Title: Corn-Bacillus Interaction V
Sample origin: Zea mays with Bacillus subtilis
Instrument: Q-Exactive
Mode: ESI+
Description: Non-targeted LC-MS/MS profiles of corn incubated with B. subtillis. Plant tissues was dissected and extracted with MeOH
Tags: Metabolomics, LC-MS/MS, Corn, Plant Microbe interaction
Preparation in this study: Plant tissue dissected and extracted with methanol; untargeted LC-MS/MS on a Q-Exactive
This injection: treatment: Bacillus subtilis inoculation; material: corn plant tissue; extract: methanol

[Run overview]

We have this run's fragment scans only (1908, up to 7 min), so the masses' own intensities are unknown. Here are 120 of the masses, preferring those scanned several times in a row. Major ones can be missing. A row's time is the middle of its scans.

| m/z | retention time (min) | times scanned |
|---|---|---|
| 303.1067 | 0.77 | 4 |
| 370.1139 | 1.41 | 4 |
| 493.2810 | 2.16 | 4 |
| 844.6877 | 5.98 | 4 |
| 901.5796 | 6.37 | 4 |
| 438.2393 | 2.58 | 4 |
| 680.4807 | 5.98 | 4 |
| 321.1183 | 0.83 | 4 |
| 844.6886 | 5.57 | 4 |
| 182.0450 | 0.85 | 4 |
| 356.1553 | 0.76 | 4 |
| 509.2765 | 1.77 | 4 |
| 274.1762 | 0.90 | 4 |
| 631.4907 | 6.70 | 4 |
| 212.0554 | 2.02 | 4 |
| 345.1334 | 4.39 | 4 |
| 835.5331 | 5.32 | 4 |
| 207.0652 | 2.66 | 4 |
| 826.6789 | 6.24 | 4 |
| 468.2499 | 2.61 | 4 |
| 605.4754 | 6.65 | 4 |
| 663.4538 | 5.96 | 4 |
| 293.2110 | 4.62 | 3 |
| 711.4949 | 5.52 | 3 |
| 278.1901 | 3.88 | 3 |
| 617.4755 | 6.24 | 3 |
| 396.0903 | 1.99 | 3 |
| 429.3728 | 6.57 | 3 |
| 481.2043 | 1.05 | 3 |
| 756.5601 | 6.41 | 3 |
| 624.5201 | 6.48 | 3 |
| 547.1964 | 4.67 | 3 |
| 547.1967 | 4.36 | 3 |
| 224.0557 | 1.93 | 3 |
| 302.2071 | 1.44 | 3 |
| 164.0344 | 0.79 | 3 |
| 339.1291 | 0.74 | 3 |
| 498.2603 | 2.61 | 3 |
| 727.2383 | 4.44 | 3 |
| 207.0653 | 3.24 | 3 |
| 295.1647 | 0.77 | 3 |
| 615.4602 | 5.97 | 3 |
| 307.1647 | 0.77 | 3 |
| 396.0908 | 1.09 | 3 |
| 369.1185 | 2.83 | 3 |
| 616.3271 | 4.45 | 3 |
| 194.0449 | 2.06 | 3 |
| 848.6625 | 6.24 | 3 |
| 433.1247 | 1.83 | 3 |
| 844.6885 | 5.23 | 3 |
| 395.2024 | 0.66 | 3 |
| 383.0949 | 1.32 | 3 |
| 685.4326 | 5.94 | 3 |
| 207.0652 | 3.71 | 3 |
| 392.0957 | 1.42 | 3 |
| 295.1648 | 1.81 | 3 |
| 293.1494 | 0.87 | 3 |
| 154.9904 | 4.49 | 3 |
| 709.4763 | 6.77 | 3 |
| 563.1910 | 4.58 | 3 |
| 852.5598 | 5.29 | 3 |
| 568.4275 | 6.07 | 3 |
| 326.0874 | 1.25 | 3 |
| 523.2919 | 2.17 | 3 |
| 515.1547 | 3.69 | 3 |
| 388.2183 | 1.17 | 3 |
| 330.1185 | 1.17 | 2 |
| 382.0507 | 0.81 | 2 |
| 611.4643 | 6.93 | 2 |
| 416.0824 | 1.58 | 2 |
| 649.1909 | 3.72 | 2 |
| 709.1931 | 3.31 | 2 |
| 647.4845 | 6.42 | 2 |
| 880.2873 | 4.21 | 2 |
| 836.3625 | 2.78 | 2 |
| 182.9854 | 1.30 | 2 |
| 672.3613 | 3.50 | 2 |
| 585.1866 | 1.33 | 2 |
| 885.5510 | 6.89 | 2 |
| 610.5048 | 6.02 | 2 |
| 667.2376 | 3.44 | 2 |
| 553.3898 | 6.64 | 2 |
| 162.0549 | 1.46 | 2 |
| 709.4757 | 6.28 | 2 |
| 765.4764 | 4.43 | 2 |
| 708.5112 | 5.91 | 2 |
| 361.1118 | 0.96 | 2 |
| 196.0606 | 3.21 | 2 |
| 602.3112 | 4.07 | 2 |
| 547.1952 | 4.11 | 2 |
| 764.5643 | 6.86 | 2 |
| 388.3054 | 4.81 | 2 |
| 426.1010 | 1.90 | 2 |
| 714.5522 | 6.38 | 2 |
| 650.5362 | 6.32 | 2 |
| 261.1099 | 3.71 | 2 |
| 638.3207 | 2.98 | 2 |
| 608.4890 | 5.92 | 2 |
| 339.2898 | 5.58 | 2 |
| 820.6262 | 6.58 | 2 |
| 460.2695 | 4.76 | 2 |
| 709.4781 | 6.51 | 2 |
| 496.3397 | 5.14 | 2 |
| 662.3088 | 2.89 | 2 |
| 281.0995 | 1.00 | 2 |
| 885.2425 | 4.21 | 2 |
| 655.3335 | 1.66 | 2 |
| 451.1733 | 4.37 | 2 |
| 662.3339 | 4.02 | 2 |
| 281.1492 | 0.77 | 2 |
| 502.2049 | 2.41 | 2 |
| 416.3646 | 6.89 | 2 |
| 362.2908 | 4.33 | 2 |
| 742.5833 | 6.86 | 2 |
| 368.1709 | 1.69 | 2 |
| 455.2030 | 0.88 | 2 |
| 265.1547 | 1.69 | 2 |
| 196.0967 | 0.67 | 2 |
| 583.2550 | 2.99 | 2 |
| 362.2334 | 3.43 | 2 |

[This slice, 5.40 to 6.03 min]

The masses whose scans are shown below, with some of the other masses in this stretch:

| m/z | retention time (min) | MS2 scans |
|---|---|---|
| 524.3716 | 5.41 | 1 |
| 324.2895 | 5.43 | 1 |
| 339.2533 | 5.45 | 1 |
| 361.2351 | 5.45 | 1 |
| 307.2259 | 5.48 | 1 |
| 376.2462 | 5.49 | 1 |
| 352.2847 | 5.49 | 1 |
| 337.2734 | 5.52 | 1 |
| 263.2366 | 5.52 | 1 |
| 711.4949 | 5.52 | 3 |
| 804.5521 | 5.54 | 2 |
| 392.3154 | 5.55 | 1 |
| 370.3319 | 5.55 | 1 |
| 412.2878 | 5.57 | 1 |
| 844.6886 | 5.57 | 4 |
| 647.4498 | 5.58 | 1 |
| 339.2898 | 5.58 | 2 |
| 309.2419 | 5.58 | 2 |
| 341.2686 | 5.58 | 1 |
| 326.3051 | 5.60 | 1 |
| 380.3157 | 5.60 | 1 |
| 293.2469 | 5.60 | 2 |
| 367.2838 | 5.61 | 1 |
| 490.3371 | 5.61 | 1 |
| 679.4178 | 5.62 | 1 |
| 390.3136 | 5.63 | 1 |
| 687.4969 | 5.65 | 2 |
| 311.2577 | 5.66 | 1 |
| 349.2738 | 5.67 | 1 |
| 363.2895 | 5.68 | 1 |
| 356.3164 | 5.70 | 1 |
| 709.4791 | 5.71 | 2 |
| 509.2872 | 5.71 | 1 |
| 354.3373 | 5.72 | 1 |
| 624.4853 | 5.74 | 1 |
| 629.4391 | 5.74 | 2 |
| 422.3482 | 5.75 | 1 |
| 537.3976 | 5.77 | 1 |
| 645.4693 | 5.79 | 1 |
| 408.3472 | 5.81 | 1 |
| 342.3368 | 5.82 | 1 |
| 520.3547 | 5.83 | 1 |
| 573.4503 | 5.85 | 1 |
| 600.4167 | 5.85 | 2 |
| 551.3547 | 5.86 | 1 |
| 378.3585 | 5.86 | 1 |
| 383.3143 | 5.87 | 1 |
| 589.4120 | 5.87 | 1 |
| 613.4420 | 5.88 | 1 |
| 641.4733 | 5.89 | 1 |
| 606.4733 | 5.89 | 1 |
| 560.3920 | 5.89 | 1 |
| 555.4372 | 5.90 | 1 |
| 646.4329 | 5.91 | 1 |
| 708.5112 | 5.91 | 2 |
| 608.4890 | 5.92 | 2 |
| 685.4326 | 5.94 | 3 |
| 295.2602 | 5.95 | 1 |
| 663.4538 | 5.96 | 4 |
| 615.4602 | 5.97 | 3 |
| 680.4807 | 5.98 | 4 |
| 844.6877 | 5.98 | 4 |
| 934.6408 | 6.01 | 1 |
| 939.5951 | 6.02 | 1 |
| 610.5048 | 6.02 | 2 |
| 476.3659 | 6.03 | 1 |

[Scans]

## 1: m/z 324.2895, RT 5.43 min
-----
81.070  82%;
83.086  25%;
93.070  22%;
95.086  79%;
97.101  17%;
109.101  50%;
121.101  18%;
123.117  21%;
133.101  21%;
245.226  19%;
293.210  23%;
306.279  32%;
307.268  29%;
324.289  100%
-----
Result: Ion formula C20H38NO2+; adduct and structure open.

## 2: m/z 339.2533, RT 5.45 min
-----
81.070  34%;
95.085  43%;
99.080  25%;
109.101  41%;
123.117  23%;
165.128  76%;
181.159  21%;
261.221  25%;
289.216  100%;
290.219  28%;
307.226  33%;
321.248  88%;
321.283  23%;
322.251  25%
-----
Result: C20H35O4+; most likely C20H34O4 as [M+H]+. No structure assigned.

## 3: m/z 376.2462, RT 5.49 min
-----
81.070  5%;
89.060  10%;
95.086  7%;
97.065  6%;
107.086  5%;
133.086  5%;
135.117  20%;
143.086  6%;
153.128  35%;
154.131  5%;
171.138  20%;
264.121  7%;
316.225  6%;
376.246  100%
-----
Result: C20H35NNaO4+; most likely C20H35NO4 as [M+Na]+. No structure assigned. Class: Fatty Acyls. Another ion of the same compound would help confirm this.

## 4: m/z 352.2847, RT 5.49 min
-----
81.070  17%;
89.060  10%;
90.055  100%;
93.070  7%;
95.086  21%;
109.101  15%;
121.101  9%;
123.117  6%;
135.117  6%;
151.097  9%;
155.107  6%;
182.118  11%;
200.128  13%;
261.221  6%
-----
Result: C21H38NO3+; most likely C21H37NO3 as [M+H]+. No structure assigned. Class: Carboxylic acids and derivatives.

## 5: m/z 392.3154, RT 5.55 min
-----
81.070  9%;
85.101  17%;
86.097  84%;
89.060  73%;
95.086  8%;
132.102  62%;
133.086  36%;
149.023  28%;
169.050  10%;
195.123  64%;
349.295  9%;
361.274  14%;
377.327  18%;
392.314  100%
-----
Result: Probably FA 18:3 amide of leucine, C24H41NO3, as [M+H]+.

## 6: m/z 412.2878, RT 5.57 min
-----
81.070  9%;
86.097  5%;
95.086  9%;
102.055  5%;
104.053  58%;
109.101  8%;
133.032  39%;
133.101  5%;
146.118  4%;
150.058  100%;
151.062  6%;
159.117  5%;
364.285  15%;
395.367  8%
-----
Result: Tentatively the lipid FA 18:2 amide of methionine (C23H41NO3S, [M+H]+).

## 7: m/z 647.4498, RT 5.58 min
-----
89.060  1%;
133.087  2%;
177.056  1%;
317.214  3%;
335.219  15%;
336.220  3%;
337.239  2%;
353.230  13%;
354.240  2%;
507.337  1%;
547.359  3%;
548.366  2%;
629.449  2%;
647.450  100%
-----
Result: Ion formula C36H64NaO8+; adduct and structure open.

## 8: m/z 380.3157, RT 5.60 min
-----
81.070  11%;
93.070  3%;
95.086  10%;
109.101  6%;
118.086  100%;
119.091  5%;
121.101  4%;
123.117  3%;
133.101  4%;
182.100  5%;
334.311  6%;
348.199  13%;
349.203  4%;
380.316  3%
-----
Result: Tentatively the lipid FA 18:2 amide of norvaline (C23H41NO3, [M+H]+).

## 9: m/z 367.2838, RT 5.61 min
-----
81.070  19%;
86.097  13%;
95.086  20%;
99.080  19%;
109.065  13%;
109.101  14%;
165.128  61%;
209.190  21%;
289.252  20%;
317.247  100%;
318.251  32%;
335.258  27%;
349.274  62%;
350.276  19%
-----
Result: Precursor ion composition C22H39O4+; no structure assigned.

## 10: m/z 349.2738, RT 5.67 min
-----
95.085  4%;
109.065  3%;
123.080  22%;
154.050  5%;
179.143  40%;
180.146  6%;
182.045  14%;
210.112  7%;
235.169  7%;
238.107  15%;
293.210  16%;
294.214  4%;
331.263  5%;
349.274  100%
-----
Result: Ion formula C22H37O3+; adduct and structure open.
Possible structures for C22H36O3 [M+H]+ (probability):
12,15-Epoxy-13,14-dimethyleicosa-10,12,14-trienoic acid, CCCCCc1oc(C=CCCCCCCCCC(=O)O)c(C)c1C 10%
C=CCC1(C(C)C)CCC(C)(C(O)CC(=O)C(C)=CCCC(=C)C)O1 8%
CCCC=Cc1oc(CCCCCCCCCCC(=O)O)c(C)c1C 6%
C=C(C)CC=CC1OC(C)(CC(=C)C(C)CC=CC(O)CO)CC1C (in silico) 4%
other 72%

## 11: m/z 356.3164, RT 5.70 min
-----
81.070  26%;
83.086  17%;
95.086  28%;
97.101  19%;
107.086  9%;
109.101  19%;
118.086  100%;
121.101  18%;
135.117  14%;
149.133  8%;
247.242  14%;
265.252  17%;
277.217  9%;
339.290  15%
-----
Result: Ion formula C21H42NO3+; adduct and structure open. Class: Carboxylic acids and derivatives.

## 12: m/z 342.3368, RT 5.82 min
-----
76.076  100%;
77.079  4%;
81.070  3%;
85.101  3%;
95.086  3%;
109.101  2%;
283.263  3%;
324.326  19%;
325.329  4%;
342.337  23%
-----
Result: [M+H]+ of C21H43NO2; a weak lead is N-(2-hydroxypropyl)octadecanamide, CCCCCCCCCCCCCCCCCC(=O)NCC(C)O or something close to it. Class: Fatty Acyls.

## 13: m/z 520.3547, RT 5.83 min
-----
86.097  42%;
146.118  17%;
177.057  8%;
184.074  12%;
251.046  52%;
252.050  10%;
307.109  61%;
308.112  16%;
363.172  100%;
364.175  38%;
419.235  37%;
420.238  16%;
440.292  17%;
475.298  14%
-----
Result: Tentative composition C30H51NO4P+.

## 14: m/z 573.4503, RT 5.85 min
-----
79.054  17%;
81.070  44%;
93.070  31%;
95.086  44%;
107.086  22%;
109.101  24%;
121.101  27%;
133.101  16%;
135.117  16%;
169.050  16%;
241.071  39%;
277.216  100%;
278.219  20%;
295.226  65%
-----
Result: Tentative composition C36H61O5+.

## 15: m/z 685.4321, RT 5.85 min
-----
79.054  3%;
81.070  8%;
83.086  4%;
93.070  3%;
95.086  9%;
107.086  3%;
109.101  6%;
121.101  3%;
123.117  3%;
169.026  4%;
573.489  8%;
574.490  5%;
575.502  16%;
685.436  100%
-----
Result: Tentative composition C42H63NaO4P+. Another ion of the same compound would help confirm this.

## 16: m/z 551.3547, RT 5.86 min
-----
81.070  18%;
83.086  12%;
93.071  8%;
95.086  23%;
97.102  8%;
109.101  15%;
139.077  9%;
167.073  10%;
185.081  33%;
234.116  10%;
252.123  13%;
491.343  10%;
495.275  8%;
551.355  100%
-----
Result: C29H52NaO8+; most likely C29H52O8 as [M+Na]+. No structure assigned. This scan alone may not settle the call.

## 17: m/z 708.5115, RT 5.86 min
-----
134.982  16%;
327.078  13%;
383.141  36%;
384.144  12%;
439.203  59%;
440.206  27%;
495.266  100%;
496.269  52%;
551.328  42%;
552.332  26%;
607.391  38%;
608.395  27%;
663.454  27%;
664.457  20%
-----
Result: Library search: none. Formula candidates: C37H76NO7P2+, score 0.09. Precursor loses C2H7N to 663.454.

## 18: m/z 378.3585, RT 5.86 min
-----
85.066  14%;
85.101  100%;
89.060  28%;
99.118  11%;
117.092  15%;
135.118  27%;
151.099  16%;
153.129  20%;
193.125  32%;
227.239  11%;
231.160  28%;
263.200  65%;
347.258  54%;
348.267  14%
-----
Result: Tentative composition C21H48NO4+. Another ion of the same compound would help confirm this. Much of the strong signal is not assigned to this ion.

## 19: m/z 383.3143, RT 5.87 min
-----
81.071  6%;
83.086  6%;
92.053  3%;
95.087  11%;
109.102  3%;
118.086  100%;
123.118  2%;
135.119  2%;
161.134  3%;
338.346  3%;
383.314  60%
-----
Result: Ion formula C21H44NaO4+; adduct and structure open. Another ion of the same compound would help confirm this. Much of the strong signal is not assigned to this ion.

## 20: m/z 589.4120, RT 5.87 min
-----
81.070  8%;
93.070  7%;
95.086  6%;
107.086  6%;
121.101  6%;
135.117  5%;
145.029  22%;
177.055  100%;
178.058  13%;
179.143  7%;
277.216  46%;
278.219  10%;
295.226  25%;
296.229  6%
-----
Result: Tentative composition C35H57O7+. This scan alone may not settle the call.
Possible structures for C35H56O7 [M+H]+ (probability):
COc1cc(C=CC(=O)OCC2COC(=O)CCCCCCCCCCCCCCCCCCCCCO2)ccc1O 29%
other 71%

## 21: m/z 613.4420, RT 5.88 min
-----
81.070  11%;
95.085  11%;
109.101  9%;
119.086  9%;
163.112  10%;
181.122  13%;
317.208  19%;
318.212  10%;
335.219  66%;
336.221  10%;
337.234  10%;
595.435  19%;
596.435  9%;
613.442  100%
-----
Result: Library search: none. Formula: undetermined. Small ions: 119.086 C9H11+, 109.101 C8H13+, 95.085 C7H11+, 81.070 C6H9+.

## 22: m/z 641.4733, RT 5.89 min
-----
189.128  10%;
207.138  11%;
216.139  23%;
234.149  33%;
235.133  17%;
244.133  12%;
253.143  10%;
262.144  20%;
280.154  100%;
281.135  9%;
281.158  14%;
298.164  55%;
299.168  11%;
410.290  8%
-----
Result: Tentative composition C35H65N2O8+.

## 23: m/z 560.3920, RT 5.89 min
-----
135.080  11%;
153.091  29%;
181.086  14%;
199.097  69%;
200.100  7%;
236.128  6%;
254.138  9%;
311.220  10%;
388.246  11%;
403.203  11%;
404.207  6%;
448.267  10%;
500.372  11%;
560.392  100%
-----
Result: C31H55NNaO6+; most likely C31H55NO6 as [M+Na]+. No structure assigned. This scan alone may not settle the call.

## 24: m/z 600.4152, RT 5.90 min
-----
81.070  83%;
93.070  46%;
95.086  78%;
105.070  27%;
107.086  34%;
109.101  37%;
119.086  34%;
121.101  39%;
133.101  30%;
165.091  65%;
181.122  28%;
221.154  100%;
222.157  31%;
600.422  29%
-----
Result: Tentative composition C40H55O4+. Class: Prenol lipids. The selected precursor is its M+1 isotope peak.

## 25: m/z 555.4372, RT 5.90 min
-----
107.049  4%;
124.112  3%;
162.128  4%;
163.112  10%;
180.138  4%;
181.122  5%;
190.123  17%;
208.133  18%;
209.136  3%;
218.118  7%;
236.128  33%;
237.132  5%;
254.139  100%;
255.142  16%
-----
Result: Elutes with scan 23, and the two masses fit one molecule, C31H55NO6, as [M+Na]+ there and [M+NH4]+ here. That would make the ion C31H59N2O6+.

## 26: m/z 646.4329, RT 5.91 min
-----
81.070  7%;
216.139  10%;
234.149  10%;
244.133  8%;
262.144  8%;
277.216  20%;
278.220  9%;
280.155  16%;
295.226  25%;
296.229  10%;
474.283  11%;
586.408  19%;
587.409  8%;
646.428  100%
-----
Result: Tentative composition C35H61NNaO8+. This scan alone may not settle the call.

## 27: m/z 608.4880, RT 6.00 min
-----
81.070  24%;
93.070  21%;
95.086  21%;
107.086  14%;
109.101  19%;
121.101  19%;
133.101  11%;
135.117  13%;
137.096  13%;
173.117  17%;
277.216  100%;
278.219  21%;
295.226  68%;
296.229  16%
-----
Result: Tentative composition C36H66NO6+.

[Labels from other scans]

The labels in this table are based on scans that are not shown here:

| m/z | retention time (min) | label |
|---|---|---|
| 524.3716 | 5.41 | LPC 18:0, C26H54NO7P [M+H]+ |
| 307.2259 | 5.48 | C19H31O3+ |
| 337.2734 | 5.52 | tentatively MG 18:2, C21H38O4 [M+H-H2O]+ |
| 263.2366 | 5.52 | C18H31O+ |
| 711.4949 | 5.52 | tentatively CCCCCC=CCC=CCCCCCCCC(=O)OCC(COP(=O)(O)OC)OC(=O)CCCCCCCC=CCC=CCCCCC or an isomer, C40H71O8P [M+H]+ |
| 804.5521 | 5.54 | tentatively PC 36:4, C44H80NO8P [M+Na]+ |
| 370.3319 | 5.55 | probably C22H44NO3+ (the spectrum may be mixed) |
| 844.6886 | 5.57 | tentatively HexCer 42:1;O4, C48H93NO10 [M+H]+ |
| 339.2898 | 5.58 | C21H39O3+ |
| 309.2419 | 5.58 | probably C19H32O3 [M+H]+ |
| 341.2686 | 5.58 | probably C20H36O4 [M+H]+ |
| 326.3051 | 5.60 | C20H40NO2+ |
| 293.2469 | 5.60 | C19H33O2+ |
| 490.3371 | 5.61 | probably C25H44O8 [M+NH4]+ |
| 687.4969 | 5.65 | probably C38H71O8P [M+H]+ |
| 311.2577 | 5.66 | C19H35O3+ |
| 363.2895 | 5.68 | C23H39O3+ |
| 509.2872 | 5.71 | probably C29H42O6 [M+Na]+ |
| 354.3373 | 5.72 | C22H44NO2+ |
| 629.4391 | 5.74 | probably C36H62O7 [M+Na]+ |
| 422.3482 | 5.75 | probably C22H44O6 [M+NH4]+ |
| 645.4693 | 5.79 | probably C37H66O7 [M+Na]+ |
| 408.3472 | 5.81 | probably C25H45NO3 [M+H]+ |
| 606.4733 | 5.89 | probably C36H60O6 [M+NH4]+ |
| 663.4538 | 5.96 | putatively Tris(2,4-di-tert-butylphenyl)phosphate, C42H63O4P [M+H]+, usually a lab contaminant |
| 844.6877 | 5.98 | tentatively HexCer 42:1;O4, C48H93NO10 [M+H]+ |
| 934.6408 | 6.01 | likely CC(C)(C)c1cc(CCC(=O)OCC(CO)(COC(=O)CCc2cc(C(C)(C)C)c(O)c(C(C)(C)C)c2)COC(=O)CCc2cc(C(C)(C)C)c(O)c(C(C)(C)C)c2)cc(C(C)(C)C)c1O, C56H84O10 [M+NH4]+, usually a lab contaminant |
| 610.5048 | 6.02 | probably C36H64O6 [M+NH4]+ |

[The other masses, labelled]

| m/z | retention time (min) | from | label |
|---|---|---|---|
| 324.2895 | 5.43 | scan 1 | C20H38NO2+ |
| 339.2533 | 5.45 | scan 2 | probably C20H34O4 [M+H]+ |
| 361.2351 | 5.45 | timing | probably [M+Na]+ of the molecule that gives 339.2533 (C20H34O4) |
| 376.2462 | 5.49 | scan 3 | probably C20H35NO4 [M+Na]+ |
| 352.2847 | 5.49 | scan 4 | probably C21H37NO3 [M+H]+ |
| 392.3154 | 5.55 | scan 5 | likely FA 18:3 amide of leucine, C24H41NO3 [M+H]+ |
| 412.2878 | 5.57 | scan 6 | tentatively FA 18:2 amide of methionine, C23H41NO3S [M+H]+ |
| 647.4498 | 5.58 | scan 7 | C36H64NaO8+ |
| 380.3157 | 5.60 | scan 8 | tentatively FA 18:2 amide of norvaline, C23H41NO3 [M+H]+ |
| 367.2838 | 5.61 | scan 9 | C22H39O4+ |
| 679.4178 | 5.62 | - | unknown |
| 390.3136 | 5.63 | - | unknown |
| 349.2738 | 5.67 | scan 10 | C22H37O3+ |
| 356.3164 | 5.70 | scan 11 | C21H42NO3+ |
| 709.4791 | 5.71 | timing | probably [M+Na]+ of the molecule that gives 687.4969 (C38H71O8P) |
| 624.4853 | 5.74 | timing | probably [M+NH4]+ of the molecule that gives 629.4391 (C36H62O7) |
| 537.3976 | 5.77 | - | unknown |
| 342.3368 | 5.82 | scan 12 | tentatively N-(2-hydroxypropyl)octadecanamide or an isomer, C21H43NO2 [M+H]+ |
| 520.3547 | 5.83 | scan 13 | tentatively C30H51NO4P+ |
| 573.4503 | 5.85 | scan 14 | tentatively C36H61O5+ |
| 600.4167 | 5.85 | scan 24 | perhaps an isotope peak of C40H55O4+ |
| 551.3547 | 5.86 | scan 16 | probably C29H52O8 [M+Na]+ |
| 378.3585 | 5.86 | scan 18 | tentatively C21H48NO4+ (the spectrum may be mixed) |
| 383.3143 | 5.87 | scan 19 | probably C21H44NaO4+ (the spectrum may be mixed) |
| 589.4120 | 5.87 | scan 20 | tentatively C35H57O7+ |
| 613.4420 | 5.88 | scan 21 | unknown |
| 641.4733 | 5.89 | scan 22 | tentatively C35H65N2O8+ |
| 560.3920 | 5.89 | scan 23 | probably C31H55NO6 [M+Na]+ |
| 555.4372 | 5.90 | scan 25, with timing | probably [M+NH4]+ of the molecule that gives 560.3920 (C31H55NO6) |
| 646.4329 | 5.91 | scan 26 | tentatively C35H61NNaO8+ |
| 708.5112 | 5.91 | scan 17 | unknown |
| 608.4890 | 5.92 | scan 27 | tentatively C36H66NO6+ |
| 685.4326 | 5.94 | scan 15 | tentatively C42H63NaO4P+ |
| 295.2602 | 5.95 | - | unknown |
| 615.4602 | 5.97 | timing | probably [M+Na]+ of the molecule that gives 610.5048 (C36H64O6) |
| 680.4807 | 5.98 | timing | probably [M+NH4]+ of the molecule that gives 663.4538 (putatively Tris(2,4-di-tert-butylphenyl)phosphate), usually a lab contaminant |
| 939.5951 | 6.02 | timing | probably [M+Na]+ of the molecule that gives 934.6408 (C56H84O10), usually a lab contaminant |
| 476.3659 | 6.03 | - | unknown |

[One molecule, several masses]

- At 5.45 min, 2 masses probably come from one molecule, C20H34O4: 339.2533 [M+H]+ and 361.2351 [M+Na]+.
- At 5.65 min, 2 masses probably come from one molecule, C38H71O8P: 687.4969 [M+H]+ and 709.4791 [M+Na]+.
- At 5.74 min, 2 masses probably come from one molecule, C36H62O7: 629.4391 [M+Na]+ and 624.4853 [M+NH4]+.
- At 5.89 min, 2 masses probably come from one molecule, C31H55NO6: 560.3920 [M+Na]+ and 555.4372 [M+NH4]+.
- At 5.96 min, 2 masses probably come from one molecule, putatively Tris(2,4-di-tert-butylphenyl)phosphate (C42H63O4P), usually a lab contaminant: 663.4538 [M+H]+ and 680.4807 [M+NH4]+.
- At 6.01 min, 2 masses probably come from one molecule, likely CC(C)(C)c1cc(CCC(=O)OCC(CO)(COC(=O)CCc2cc(C(C)(C)C)c(O)c(C(C)(C)C)c2)COC(=O)CCc2cc(C(C)(C)C)c(O)c(C(C)(C)C)c2)cc(C(C)(C)C)c1O (C56H84O10), usually a lab contaminant: 934.6408 [M+NH4]+ and 939.5951 [M+Na]+.
- At 6.02 min, 2 masses probably come from one molecule, C36H64O6: 610.5048 [M+NH4]+ and 615.4602 [M+Na]+.